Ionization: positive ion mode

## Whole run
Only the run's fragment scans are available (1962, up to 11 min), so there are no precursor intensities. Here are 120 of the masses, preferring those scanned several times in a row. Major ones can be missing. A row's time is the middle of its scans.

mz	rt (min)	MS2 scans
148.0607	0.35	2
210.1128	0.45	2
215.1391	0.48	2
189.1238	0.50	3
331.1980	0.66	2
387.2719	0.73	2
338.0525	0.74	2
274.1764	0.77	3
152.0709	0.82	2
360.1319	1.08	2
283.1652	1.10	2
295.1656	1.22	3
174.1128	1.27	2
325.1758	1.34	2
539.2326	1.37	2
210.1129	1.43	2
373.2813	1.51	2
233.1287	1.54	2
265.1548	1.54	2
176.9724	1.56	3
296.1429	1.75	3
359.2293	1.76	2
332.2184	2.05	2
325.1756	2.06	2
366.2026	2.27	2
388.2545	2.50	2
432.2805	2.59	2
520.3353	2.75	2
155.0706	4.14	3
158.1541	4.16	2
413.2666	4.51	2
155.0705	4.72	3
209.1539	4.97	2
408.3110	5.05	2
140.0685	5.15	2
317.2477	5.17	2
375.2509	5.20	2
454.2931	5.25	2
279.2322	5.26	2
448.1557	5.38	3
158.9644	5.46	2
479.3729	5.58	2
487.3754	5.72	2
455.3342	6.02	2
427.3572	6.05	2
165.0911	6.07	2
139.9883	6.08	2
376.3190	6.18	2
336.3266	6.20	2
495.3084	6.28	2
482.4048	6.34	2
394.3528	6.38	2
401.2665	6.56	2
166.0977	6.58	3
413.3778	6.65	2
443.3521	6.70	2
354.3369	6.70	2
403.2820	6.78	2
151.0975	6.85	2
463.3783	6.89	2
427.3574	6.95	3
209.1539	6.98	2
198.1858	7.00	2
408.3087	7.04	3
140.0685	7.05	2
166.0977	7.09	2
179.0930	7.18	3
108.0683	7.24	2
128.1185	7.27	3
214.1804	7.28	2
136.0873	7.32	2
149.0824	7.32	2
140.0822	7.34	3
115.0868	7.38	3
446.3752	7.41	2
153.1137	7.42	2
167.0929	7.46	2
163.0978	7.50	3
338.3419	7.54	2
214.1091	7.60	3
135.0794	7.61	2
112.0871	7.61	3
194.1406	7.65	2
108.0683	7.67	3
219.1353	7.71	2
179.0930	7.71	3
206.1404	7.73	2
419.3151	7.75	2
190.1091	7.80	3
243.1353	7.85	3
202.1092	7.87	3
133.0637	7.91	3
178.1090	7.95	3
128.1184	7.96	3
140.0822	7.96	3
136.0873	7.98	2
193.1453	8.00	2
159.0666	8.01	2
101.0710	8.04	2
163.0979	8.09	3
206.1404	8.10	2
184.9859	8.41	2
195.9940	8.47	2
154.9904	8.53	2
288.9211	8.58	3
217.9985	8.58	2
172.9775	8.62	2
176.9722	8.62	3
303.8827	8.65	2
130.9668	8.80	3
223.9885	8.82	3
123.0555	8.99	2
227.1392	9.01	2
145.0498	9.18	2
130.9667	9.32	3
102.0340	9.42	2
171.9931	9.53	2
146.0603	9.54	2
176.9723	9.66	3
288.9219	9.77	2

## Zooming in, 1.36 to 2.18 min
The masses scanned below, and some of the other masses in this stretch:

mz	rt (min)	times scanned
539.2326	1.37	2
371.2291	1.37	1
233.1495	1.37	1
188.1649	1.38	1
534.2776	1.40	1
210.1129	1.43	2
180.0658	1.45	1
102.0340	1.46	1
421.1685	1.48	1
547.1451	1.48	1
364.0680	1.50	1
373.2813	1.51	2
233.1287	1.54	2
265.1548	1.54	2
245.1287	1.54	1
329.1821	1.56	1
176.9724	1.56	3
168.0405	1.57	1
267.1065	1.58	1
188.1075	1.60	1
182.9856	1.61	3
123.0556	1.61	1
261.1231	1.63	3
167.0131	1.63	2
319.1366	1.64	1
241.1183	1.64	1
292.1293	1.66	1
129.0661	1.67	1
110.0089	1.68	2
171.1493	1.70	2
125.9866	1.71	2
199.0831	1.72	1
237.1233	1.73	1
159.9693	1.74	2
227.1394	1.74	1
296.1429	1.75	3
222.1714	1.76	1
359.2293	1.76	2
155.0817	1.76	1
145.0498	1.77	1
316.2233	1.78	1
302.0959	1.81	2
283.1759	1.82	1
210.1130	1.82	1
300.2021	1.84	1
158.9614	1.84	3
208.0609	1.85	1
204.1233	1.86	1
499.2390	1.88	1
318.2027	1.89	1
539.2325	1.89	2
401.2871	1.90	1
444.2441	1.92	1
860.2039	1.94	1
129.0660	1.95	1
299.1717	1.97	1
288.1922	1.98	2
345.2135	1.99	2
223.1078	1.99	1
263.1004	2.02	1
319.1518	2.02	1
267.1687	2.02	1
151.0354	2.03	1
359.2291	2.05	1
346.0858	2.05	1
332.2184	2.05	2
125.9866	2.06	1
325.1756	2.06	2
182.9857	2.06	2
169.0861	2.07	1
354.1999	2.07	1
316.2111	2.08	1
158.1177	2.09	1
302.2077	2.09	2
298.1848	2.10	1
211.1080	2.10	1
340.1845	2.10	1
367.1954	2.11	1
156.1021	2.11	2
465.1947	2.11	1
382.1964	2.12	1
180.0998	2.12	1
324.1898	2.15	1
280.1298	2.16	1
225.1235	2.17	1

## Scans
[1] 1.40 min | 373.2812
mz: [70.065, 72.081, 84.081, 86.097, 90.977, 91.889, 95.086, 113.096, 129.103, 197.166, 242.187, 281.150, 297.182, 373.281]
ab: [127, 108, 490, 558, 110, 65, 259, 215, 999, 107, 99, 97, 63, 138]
Ion C18H37N4O4+, likely [M+H]+ of C18H36N4O4; structure open. Class: Polypeptides.
Fragment ions: 70.065: C4H8N+ | 72.081: C4H10N+ | 84.081: C5H10N+ | 86.097: C5H12N+ | 95.086: C7H11+ | 113.096: C7H13O+ | 129.103: C6H13N2O+ | 197.166: C11H21N2O+ (C7H16N2O3 lost) | 242.187: C12H24N3O2+ (C6H13NO2 lost) | 373.281: C18H37N4O4+ (precursor)

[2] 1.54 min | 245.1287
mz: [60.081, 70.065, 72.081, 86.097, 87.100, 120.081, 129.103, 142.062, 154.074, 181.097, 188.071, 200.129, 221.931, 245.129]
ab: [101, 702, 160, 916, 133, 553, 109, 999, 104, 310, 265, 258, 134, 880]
The ion is C14H17N2O2+. Class: Carboxylic acids and derivatives.
Fragment ions: 60.081: C3H10N+ (C11H7NO2 lost) | 70.065: C4H8N+ (C10H9NO2 lost) | 72.081: C4H10N+ (C10H7NO2 lost) | 86.097: C5H12N+ (C9H5NO2 lost) | 120.081: C8H10N+ (C6H7NO2 lost) | 129.103: C6H13N2O+ (C8H4O lost) | 154.074: C7H10N2O2+• | 181.097: C9H13N2O2+ (C5H4 lost) | 188.071: C11H10NO2+ (C3H7N lost) | 245.129: C14H17N2O2+ (precursor)

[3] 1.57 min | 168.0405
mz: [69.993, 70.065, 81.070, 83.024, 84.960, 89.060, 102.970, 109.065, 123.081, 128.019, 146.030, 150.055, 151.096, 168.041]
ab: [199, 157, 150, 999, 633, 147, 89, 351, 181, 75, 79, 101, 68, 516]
Tentative composition C6H6N3O3+. Possibly formed in the source. Some main peaks are unassigned, so the spectrum may be mixed.

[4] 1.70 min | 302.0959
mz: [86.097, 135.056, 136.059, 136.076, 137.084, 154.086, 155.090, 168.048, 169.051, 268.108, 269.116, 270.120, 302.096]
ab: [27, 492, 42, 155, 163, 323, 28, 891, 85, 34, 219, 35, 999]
[M+H]+ of C15H15N3O2S; best candidate, uncertain: Cc1c[nH]c(CSc2nc3ccc(O)cc3[nH]2)c(C)c1=O. Class: Benzimidazoles.
Structure candidates for C15H15N3O2S [M+H]+, most likely first: Cc1c[nH]c(CSc2nc3ccc(O)cc3[nH]2)c(C)c1=O: 0.58 | COc1ccnc(CSc2nc3c(O)cccc3[nH]2)c1C (in silico): 0.04 | something else: 0.38
Fragment ions: 135.056: C7H7N2O+ (C8H9NOS lost) | 136.076: C8H10NO+ (C7H6N2OS lost) | 137.084: C8H11NO+• | 154.086: C8H12NO2+ (C7H4N2S lost) | 168.048: C8H10NOS+ (C7H6N2O lost) | 269.116: C15H15N3O2+• | 302.096: C15H16N3O2S+ (precursor)

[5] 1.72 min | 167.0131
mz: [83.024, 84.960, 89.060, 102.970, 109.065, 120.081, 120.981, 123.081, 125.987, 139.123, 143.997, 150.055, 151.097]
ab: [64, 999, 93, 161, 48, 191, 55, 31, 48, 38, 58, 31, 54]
Likely inorganic or metal-containing ion.

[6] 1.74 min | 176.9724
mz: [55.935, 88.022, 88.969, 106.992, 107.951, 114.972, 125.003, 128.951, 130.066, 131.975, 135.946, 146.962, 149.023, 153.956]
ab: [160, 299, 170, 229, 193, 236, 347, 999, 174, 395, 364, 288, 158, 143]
Likely inorganic or metal-containing ion.

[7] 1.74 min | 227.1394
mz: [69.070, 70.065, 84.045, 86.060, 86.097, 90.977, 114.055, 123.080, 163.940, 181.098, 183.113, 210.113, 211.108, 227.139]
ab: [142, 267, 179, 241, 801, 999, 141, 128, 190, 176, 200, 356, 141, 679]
Ion C11H19N2O3+, likely [M+H]+ of C11H18N2O3; structure open. Class: Carboxylic acids and derivatives.
Structure candidates for C11H18N2O3 [M+H]+, most likely first: CC(C)CC1NC(=O)C2C(O)CCN2C1=O: 0.07 | CCC(C)C1NC(=O)C2C(O)CCN2C1=O: 0.05 | CC(C)CC1N=C(O)C2CCC(O)N2C1=O: 0.04 | something else: 0.84
Fragment ions: 69.070: C5H9+ (C6H10N2O3 lost) | 70.065: C4H8N+ (C7H11NO3 lost) | 84.045: C4H6NO+ (C7H13NO2 lost) | 86.060: C4H8NO+ (C7H11NO2 lost) | 86.097: C5H12N+ (C6H7NO3 lost) | 114.055: C5H8NO2+ (C6H11NO lost) | 123.080: C8H11O+ (C3H8N2O2 lost) | 181.098: C9H13N2O2+ (C2H6O lost) | 183.113: C9H15N2O2+ (C2H4O lost) | 210.113: C11H16NO3+ (NH3 lost) | 211.108: C10H15N2O3+ (CH4 lost) | 227.139: C11H19N2O3+ (precursor)

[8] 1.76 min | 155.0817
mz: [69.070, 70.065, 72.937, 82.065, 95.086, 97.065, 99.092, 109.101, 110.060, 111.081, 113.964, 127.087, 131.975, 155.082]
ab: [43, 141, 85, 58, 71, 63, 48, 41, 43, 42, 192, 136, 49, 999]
Ion C7H11N2O2+, likely [M+H]+ of C7H10N2O2; structure open.

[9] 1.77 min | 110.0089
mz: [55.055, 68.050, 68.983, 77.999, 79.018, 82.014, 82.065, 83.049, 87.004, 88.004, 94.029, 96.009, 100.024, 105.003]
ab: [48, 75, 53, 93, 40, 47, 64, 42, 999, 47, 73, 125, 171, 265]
Probably not a sample metabolite as such: magnesium adduct ion, MgC3H4NO2+.

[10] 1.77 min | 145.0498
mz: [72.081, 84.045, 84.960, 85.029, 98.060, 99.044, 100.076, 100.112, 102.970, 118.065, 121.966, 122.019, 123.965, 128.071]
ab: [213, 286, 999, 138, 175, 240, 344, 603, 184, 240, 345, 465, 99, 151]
The ion is C6H9O4+. Some main peaks are unassigned, so the spectrum may be mixed.

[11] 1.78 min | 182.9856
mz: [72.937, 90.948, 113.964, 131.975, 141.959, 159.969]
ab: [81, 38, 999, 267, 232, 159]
Likely inorganic or metal-containing ion.

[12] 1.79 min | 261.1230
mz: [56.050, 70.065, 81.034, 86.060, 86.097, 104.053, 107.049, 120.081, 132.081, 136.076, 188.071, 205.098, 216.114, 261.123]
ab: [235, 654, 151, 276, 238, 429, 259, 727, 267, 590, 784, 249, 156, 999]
Likely cyclo(tyrosyl-prolyl), O=C1NC(Cc2ccc(O)cc2)C(=O)N2CCCC12 or a close isomer (C14H16N2O3, [M+H]+). A better scan would help confirm this.
Fragment ions: 56.050: C3H6N+ | 70.065: C4H8N+ (C10H9NO3 lost) | 81.034: C5H5O+ (C9H12N2O2 lost) | 86.060: C4H8NO+ (C10H9NO2 lost) | 86.097: C5H12N+ (C9H5NO3 lost) | 107.049: C7H7O+ (C7H10N2O2 lost) | 120.081: C8H10N+ (C6H7NO3 lost) | 132.081: C9H10N+ (C5H7NO3 lost) | 136.076: C8H10NO+ (C6H7NO2 lost) | 188.071: C11H10NO2+ (C3H7NO lost) | 205.098: C11H13N2O2+ (C3H4O lost) | 261.123: C14H17N2O3+ (precursor)

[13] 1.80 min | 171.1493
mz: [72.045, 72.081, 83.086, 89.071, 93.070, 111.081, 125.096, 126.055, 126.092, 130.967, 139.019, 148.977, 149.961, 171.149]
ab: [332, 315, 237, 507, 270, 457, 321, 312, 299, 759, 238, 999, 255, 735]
Tentative composition C9H19N2O+.

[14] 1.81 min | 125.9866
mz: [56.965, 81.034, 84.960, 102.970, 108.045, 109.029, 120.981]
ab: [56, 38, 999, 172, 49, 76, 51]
Probably not a sample metabolite as such: calcium adduct ion, CaC3H4NO2+.

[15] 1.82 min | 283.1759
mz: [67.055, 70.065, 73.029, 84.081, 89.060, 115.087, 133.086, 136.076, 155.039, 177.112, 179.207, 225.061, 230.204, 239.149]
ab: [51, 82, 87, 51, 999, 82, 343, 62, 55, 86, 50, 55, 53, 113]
Likely Hexaethylene glycol, OCCOCCOCCOCCOCCOCCO (C12H26O7, [M+H]+). Class: Organooxygen compounds. A better scan would help confirm this.
Structure candidates for C12H26O7 [M+H]+, most likely first: Hexaethylene glycol, OCCOCCOCCOCCOCCOCCO: 0.83 | something else: 0.17
Fragment ions: 67.055: C5H7+ | 73.029: C3H5O2+ | 89.060: C4H9O2+ (piece *CCOCCO) | 133.086: C6H13O3+ (piece *CCOCCOCCO) | 177.112: C8H17O4+ (piece *CCOCCOCCOCCO) | 239.149: C10H23O6+ (C2H4O lost)

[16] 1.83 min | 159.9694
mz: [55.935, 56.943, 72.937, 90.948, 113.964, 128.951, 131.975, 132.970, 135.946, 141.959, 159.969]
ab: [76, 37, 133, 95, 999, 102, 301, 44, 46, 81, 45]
Likely inorganic or metal-containing ion.

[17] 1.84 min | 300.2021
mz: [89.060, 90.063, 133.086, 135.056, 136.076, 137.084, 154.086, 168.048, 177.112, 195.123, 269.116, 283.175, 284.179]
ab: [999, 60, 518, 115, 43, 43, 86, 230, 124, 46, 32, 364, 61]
Comes out with scan 15, and the two masses fit one molecule, C12H26O7, as [M+H]+ there and [M+NH4]+ here. Likely Hexaethylene glycol, OCCOCCOCCOCCOCCOCCO (C12H26O7, [M+NH4]+). Class: Organooxygen compounds.
Structure candidates for C12H26O7 [M+NH4]+, most likely first: Hexaethylene glycol, OCCOCCOCCOCCOCCOCCO: 0.81 | something else: 0.19
Fragment ions: 89.060: C4H9O2+ (piece *CCOCCO) | 133.086: C6H13O3+ (piece *CCOCCOCCO) | 154.086: C8H12NO2+ | 195.123: C8H19O5+ (piece *OCCOCCOCCOCCO) | 283.175: C12H27O7+ (NH3 lost)

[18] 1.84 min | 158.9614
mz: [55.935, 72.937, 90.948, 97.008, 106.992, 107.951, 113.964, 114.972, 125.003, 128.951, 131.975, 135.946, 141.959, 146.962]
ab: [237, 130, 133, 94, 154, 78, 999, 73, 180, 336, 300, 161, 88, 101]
Likely salt cluster ion.

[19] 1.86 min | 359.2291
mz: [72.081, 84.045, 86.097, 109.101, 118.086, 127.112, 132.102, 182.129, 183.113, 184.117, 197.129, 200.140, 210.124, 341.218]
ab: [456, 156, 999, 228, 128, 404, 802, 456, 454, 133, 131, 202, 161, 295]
[M+H]+ of C16H30N4O5; a weak lead is Gln-Val-Leu, CC(C)CC(NC(=O)C(NC(=O)C(N)CCC(N)=O)C(C)C)C(=O)O or something close to it.
Structure candidates for C16H30N4O5 [M+H]+, most likely first: Gln-Val-Leu, CC(C)CC(NC(=O)C(NC(=O)C(N)CCC(N)=O)C(C)C)C(=O)O: 0.33 | Gln-Val-Ile, CCC(C)C(NC(=O)C(NC(=O)C(N)CCC(N)=O)C(C)C)C(=O)O: 0.12 | something else: 0.55
Fragment ions: 72.081: C4H10N+ | 84.045: C4H6NO+ | 86.097: C5H12N+ | 109.101: C8H13+ | 118.086: C5H12NO2+ | 127.112: C8H15O+ | 132.102: C6H14NO2+ | 182.129: C9H16N3O+ (C7H15NO4 lost) | 183.113: C9H15N2O2+ (C7H16N2O3 lost) | 197.129: C10H17N2O2+ (C6H14N2O3 lost) | 200.140: C9H18N3O2+ (C7H13NO3 lost) | 210.124: C10H16N3O2+ (C6H15NO3 lost) | 341.218: C16H29N4O4+ (H2O lost)

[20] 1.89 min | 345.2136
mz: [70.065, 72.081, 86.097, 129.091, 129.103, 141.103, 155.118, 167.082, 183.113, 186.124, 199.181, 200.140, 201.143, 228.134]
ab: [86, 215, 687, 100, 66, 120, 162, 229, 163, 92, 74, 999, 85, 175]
[M+H]+ of C15H28N4O5; a weak lead is Asn-Ile-Val, CCC(C)C(NC(=O)C(N)CC(N)=O)C(=O)NC(C(=O)O)C(C)C or something close to it.
Structure candidates for C15H28N4O5 [M+H]+, most likely first: Asn-Ile-Val, CCC(C)C(NC(=O)C(N)CC(N)=O)C(=O)NC(C(=O)O)C(C)C: 0.29 | Asn-Leu-Val, CC(C)CC(NC(=O)C(N)CC(N)=O)C(=O)NC(C(=O)O)C(C)C: 0.07 | something else: 0.64
Fragment ions: 70.065: C4H8N+ | 72.081: C4H10N+ | 86.097: C5H12N+ | 129.091: C7H13O2+ | 129.103: C6H13N2O+ | 141.103: C7H13N2O+ | 155.118: C8H15N2O+ (C7H14N2O4 lost) | 167.082: C8H11N2O2+ (C7H18N2O3 lost) | 183.113: C9H15N2O2+ (C6H14N2O3 lost) | 186.124: C8H16N3O2+ (C7H13NO3 lost) | 199.181: C11H23N2O+ (C4H6N2O4 lost) | 200.140: C9H18N3O2+ (C6H11NO3 lost) | 228.134: C10H18N3O3+ (C5H11NO2 lost)

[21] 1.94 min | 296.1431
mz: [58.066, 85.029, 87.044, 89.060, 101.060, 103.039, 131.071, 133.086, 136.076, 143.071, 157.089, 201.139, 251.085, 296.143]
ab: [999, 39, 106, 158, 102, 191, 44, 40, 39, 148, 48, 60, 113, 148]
Likely sumatriptan, CNS(=O)(=O)Cc1ccc2[nH]cc(CCN(C)C)c2c1 or a close isomer (C14H21N3O2S, [M+H]+). Class: Indoles and derivatives.
Structure candidates for C14H21N3O2S [M+H]+, most likely first: sumatriptan, CNS(=O)(=O)Cc1ccc2[nH]cc(CCN(C)C)c2c1: 0.24 | something else: 0.76
Fragment ions: 58.066: C3H8N+ | 87.044: C4H7O2+ | 101.060: C5H9O2+ (C9H13N3S lost) | 201.139: C13H17N2+ (CH5NO2S lost) | 251.085: C12H15N2O2S+ (C2H7N lost) | 296.143: C14H22N3O2S+ (precursor)

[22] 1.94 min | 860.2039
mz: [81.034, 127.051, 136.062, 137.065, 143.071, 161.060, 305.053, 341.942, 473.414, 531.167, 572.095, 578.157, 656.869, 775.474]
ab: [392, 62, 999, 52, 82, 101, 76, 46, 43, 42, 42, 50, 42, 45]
[M+H]+ of C30H39N9O17P2; a weak lead is Cc1cn(C2CC(O)C(COP(=O)(O)OC3CC(n4cc(C)c(=O)[nH]c4=O)OC3COP(=O)(O)OC3CC(n4cnc5c(N)ncnc54)OC3CO)O2)c(=O)[nH]c1=O or something close to it.
Structure candidates for C30H39N9O17P2 [M+H]+, most likely first: Cc1cn(C2CC(O)C(COP(=O)(O)OC3CC(n4cc(C)c(=O)[nH]c4=O)OC3COP(=O)(O)OC3CC(n4cnc5c(N)ncnc54)OC3CO)O2)c(=O)[nH]c1=O: 0.22 | Cc1cn(C2CC(OP(=O)(O)OCC3OC(n4cc(C)c(=O)[nH]c4=O)CC3OP(=O)(O)OCC3OC(n4cnc5c(N)ncnc54)CC3O)C(CO)O2)c(=O)[nH]c1=O: 0.18 | Cc1cn(C2CC(O)C(COP(=O)(O)OC3CC(n4cnc5c(N)ncnc54)OC3COP(=O)(O)OC3CC(n4cc(C)c(=O)[nH]c4=O)OC3CO)O2)c(=O)[nH]c1=O: 0.16 | something else: 0.44
Fragment ions: 81.034: C5H5O+ | 127.051: C5H7N2O2+ | 136.062: C5H6N5+ | 143.071: C7H11O3+

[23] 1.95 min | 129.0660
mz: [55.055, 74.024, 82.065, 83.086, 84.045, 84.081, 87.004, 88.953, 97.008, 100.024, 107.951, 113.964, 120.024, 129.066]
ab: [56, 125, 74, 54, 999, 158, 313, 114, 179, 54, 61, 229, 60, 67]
The ion is C5H9N2O2+.
Fragment ions: 55.055: C4H7+ (CH2N2O2 lost) | 74.024: C2H4NO2+ (C3H5N lost) | 84.045: C4H6NO+ (CH3NO lost) | 129.066: C5H9N2O2+ (precursor)

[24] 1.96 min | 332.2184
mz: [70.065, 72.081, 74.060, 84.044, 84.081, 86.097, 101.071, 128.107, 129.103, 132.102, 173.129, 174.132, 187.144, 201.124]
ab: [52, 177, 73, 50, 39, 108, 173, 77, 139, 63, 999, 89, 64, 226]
Ion C15H30N3O5+, likely [M+H]+ of C15H29N3O5; structure open.
Structure candidates for C15H29N3O5 [M+H]+, most likely first: Thr-Val-Leu, CC(C)CC(NC(=O)C(NC(=O)C(N)C(C)O)C(C)C)C(=O)O: 0.20 | Thr-Val-Ile, CCC(C)C(NC(=O)C(NC(=O)C(N)C(C)O)C(C)C)C(=O)O: 0.14 | something else: 0.66
Fragment ions: 70.065: C4H8N+ | 72.081: C4H10N+ | 74.060: C3H8NO+ | 84.044: C4H6NO+ | 86.097: C5H12N+ | 101.071: C4H9N2O+ | 128.107: C7H14NO+ | 129.103: C6H13N2O+ | 132.102: C6H14NO2+ | 173.129: C8H17N2O2+ (C7H13NO3 lost) | 187.144: C9H19N2O2+ (C6H11NO3 lost) | 201.124: C9H17N2O3+ (C6H13NO2 lost)

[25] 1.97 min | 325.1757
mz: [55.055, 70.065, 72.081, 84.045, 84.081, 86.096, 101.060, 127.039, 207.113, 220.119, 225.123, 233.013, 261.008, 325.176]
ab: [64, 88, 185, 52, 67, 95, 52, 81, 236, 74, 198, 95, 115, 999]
Tentative composition C16H25N2O5+. A better scan would help confirm this.
Fragment ions: 55.055: C4H7+ | 70.065: C4H8N+ | 72.081: C4H10N+ | 84.045: C4H6NO+ | 84.081: C5H10N+ | 86.096: C5H12N+ | 101.060: C5H9O2+ | 127.039: C6H7O3+ (C10H18N2O2 lost) | 207.113: C11H15N2O2+ (C5H10O3 lost) | 220.119: C9H18NO5+ (C7H7N lost) | 225.123: C11H17N2O3+ (C5H8O2 lost) | 325.176: C16H25N2O5+ (precursor)

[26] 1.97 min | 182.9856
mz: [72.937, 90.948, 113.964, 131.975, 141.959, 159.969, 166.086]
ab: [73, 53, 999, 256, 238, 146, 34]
Likely inorganic or metal-containing ion.

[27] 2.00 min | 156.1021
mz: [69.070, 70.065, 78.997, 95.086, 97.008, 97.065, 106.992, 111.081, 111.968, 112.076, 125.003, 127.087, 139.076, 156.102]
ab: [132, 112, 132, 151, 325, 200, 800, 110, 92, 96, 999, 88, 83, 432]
Ion C8H14NO2+, likely [M+H]+ of C8H13NO2; structure open. Some main peaks are unassigned, so the spectrum may be mixed.

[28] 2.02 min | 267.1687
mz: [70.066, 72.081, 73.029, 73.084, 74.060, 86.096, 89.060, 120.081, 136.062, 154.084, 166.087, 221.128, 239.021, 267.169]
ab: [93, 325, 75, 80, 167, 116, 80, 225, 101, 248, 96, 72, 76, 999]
Ion C12H24N2NaO3+, likely [M+Na]+ of C12H24N2O3; structure open. Class: Carboxylic acids and derivatives. A better scan would help confirm this.
Structure candidates for C12H24N2O3 [M+Na]+, most likely first: Isoleucylisoleucine, CCC(C)C(N)C(=O)NC(C(=O)O)C(C)CC: 0.04 | H-Ile-Leu-OH, CCC(C)C(N)C(=O)NC(CC(C)C)C(=O)O: 0.03 | Leucylleucine, CC(C)CC(N)C(=O)NC(CC(C)C)C(=O)O: 0.03 | something else: 0.90
Fragment ions: 70.066: C4H8N+ (C8H16NNaO3 lost) | 72.081: C4H10N+ (C8H14NNaO3 lost) | 73.029: C3H5O2+ (C9H19N2NaO lost) | 74.060: C3H8NO+ (C9H16NNaO2 lost) | 86.096: C5H12N+ (C7H12NNaO3 lost) | 120.081: C8H10N+ | 154.084: C6H13NNaO2+ (C6H11NO lost) | 166.087: C9H12NO2+ | 267.169: C12H24N2NaO3+ (precursor)

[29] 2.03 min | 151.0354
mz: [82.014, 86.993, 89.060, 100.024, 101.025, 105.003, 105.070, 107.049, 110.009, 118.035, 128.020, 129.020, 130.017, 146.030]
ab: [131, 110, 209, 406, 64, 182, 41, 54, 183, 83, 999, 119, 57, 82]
Probably not a sample metabolite as such: magnesium adduct ion, MgC5H7N2O2+.

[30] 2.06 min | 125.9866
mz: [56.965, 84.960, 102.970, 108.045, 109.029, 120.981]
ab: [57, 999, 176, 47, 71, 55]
Probably not a sample metabolite as such: calcium adduct ion, CaC3H4NO2+.

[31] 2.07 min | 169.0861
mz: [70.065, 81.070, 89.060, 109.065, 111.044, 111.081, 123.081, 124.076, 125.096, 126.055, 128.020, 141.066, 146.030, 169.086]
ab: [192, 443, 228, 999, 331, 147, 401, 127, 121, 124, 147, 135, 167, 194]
Mass differences fit CO2 to 125.096, CH2O2 to 123.081, C2H4O2 to 109.065. Low-mass fragments fit 141.066 C6H9N2O2+, 126.055 C6H8NO2+, 125.096 C8H13O+, 124.076 C7H10NO+, 123.081 C8H11O+, 111.081 C7H11O+, 111.044 C6H7O2+, 109.065 C7H9O+, 89.060 C4H9O2+, 81.070 C6H9+. Possible markers: 89.060 (polyethylene glycol unit). Formula: undetermined. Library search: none.

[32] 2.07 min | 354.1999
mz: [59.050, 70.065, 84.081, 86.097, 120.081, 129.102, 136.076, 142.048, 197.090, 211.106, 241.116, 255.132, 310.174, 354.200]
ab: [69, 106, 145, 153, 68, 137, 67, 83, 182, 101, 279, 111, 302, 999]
Comes out with scan 24, and the two masses fit one molecule, C15H29N3O5, as [M+H]+ there and [M+Na]+ here. So this ion is probably C15H29N3NaO5+.
Fragment ions: 59.050: C3H7O+ | 70.065: C4H8N+ | 84.081: C5H10N+ | 86.097: C5H12N+ | 120.081: C8H10N+ | 129.102: C6H13N2O+ | 136.076: C8H10NO+ | 142.048: C4H9NNaO3+ | 197.090: C7H14N2NaO3+ (C8H15NO2 lost) | 211.106: C8H16N2NaO3+ (C7H13NO2 lost) | 241.116: C9H18N2NaO4+ (C6H11NO lost) | 255.132: C10H20N2NaO4+ (C5H9NO lost) | 310.174: C13H25N3NaO4+ (C2H4O lost) | 354.200: C15H29N3NaO5+ (precursor)

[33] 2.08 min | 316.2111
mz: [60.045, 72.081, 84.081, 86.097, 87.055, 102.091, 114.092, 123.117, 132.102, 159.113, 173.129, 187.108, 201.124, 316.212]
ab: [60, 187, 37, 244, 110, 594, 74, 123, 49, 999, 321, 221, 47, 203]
Tentative composition C16H30NO5+. A better scan would help confirm this. Some main peaks are unassigned, so the spectrum may be mixed.

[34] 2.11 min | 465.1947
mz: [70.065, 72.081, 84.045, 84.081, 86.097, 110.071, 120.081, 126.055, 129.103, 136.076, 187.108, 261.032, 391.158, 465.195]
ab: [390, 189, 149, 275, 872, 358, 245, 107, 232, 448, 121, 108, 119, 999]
Low-mass fragments fit 136.076 C8H10NO+, 129.103 C6H13N2O+, 126.055 C6H8NO2+, 120.081 C8H10N+, 110.071 C5H8N3+, 86.097 C5H12N+, 84.081 C5H10N+, 84.045 C4H6NO+, 72.081 C4H10N+, 70.065 C4H8N+. Possible markers: 136.076 (tyrosine immonium), 120.081 (phenylalanine immonium), 110.071 (histidine immonium). Tentative formulas, best first: C16H29N6O10+, score 0.13. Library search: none.

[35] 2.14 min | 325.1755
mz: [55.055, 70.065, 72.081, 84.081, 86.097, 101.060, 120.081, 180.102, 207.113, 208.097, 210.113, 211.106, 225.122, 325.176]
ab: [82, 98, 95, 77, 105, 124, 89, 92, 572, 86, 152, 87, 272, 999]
Tentative composition C16H25N2O5+. A better scan would help confirm this.
Fragment ions: 55.055: C4H7+ | 70.065: C4H8N+ | 72.081: C4H10N+ | 84.081: C5H10N+ | 86.097: C5H12N+ | 101.060: C5H9O2+ | 120.081: C8H10N+ | 180.102: C10H14NO2+ (C6H11NO3 lost) | 207.113: C11H15N2O2+ (C5H10O3 lost) | 208.097: C11H14NO3+ (C5H11NO2 lost) | 210.113: C11H16NO3+ (C5H9NO2 lost) | 325.176: C16H25N2O5+ (precursor)

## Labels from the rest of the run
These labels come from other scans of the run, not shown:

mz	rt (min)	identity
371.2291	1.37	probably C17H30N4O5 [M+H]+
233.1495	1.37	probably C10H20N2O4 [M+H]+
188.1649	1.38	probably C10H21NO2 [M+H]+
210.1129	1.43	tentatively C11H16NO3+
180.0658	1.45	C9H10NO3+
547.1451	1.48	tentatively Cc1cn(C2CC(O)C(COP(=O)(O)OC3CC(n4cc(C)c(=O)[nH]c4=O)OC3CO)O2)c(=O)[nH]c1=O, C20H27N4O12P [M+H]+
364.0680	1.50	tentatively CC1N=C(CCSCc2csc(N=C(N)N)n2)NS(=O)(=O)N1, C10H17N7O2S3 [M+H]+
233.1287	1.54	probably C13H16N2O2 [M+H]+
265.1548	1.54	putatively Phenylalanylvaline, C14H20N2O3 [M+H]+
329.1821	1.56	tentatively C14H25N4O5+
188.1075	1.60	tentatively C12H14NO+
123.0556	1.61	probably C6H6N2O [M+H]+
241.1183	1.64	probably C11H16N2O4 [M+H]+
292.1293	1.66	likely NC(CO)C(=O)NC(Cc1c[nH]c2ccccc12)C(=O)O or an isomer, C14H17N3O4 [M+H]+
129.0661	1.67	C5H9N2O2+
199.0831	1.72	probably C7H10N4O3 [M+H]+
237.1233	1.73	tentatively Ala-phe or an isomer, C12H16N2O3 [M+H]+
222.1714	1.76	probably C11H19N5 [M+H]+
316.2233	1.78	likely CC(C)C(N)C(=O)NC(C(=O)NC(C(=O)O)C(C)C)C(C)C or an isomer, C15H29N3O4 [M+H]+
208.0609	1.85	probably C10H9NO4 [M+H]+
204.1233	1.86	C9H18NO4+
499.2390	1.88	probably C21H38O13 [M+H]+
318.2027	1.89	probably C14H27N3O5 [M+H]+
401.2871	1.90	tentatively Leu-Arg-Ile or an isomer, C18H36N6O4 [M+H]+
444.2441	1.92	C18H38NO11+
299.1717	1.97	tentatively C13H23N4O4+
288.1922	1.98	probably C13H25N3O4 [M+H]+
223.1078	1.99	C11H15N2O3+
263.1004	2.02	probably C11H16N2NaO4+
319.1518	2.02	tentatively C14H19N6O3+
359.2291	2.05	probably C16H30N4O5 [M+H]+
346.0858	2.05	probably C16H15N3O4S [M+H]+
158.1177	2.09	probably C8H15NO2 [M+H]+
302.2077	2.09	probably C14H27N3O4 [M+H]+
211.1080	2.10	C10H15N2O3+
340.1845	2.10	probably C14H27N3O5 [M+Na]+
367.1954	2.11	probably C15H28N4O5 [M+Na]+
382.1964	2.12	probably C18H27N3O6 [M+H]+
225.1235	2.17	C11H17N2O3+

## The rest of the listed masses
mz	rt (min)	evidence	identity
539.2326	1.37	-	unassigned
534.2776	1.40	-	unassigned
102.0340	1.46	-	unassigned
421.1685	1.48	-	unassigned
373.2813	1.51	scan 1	probably C18H36N4O4 [M+H]+
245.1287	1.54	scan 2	C14H17N2O2+
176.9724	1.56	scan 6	probably an inorganic or metal-containing ion
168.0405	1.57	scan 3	tentatively C6H6N3O3+ (the spectrum may be mixed)
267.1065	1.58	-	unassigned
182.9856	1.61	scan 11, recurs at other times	probably an inorganic or metal-containing ion (perhaps background, or a peak's tail)
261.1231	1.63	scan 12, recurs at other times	likely cyclo(tyrosyl-prolyl) or an isomer, C14H16N2O3 [M+H]+ (perhaps background, or a peak's tail)
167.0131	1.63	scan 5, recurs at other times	probably an inorganic or metal-containing ion (perhaps background, or a peak's tail)
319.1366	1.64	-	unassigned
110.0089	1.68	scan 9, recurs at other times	probably a magnesium adduct ion (perhaps background, or a peak's tail)
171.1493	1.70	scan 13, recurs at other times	tentatively C9H19N2O+ (perhaps background, or a peak's tail)
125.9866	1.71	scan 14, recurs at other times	probably a calcium adduct ion (perhaps background, or a peak's tail)
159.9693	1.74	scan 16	probably an inorganic or metal-containing ion
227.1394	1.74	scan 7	probably C11H18N2O3 [M+H]+
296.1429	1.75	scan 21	likely sumatriptan or an isomer, C14H21N3O2S [M+H]+
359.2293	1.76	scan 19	tentatively Gln-Val-Leu or an isomer, C16H30N4O5 [M+H]+
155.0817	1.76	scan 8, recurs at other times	probably C7H10N2O2 [M+H]+ (perhaps background, or a peak's tail)
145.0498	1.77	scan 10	probably C6H9O4+ (the spectrum may be mixed)
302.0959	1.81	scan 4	tentatively Cc1c[nH]c(CSc2nc3ccc(O)cc3[nH]2)c(C)c1=O, C15H15N3O2S [M+H]+
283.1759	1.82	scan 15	likely Hexaethylene glycol, C12H26O7 [M+H]+, usually a lab contaminant
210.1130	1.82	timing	probably [M+H-NH3]+ of the molecule that gives 227.1394 (C11H18N2O3)
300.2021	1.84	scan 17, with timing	probably [M+NH4]+ of the molecule that gives 283.1759 (likely Hexaethylene glycol), usually a lab contaminant
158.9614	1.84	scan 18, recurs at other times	probably a salt cluster ion (perhaps background, or a peak's tail)
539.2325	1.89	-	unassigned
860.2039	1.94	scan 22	tentatively Cc1cn(C2CC(O)C(COP(=O)(O)OC3CC(n4cc(C)c(=O)[nH]c4=O)OC3COP(=O)(O)OC3CC(n4cnc5c(N)ncnc54)OC3CO)O2)c(=O)[nH]c1=O or an isomer, C30H39N9O17P2 [M+H]+
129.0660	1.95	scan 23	C5H9N2O2+
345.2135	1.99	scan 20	tentatively Asn-Ile-Val or an isomer, C15H28N4O5 [M+H]+
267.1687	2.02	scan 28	probably C12H24N2O3 [M+Na]+
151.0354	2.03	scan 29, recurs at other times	probably a magnesium adduct ion (perhaps background, or a peak's tail)
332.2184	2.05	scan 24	probably C15H29N3O5 [M+H]+
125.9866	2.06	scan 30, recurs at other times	probably a calcium adduct ion (perhaps background, or a peak's tail)
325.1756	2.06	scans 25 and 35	tentatively C16H25N2O5+
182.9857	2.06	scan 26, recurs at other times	probably an inorganic or metal-containing ion (perhaps background, or a peak's tail)
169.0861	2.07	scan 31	unassigned
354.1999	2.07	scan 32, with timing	probably [M+Na]+ of the molecule that gives 332.2184 (C15H29N3O5)
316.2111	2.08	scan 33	tentatively C16H30NO5+ (the spectrum may be mixed)
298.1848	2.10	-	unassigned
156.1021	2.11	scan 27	probably C8H13NO2 [M+H]+ (the spectrum may be mixed)
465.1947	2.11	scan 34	unassigned
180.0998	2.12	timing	probably [M+Na]+ of the molecule that gives 158.1177 (C8H15NO2)
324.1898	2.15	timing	probably [M+Na]+ of the molecule that gives 302.2077 (C14H27N3O4)
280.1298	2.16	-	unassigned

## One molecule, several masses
- At 1.74 min, 2 masses probably come from one molecule, C11H18N2O3: 227.1394 [M+H]+ and 210.1130 [M+H-NH3]+.
- At 1.82 min, 2 masses probably come from one molecule, likely Hexaethylene glycol (C12H26O7), usually a lab contaminant: 283.1759 [M+H]+ and 300.2021 [M+NH4]+.
- At 2.05 min, 2 masses probably come from one molecule, C15H29N3O5: 332.2184 [M+H]+ and 354.1999 [M+Na]+.
- At 2.09 min, 2 masses probably come from one molecule, C8H15NO2: 158.1177 [M+H]+ and 180.0998 [M+Na]+.
- At 2.09 min, 2 masses probably come from one molecule, C14H27N3O4: 302.2077 [M+H]+ and 324.1898 [M+Na]+.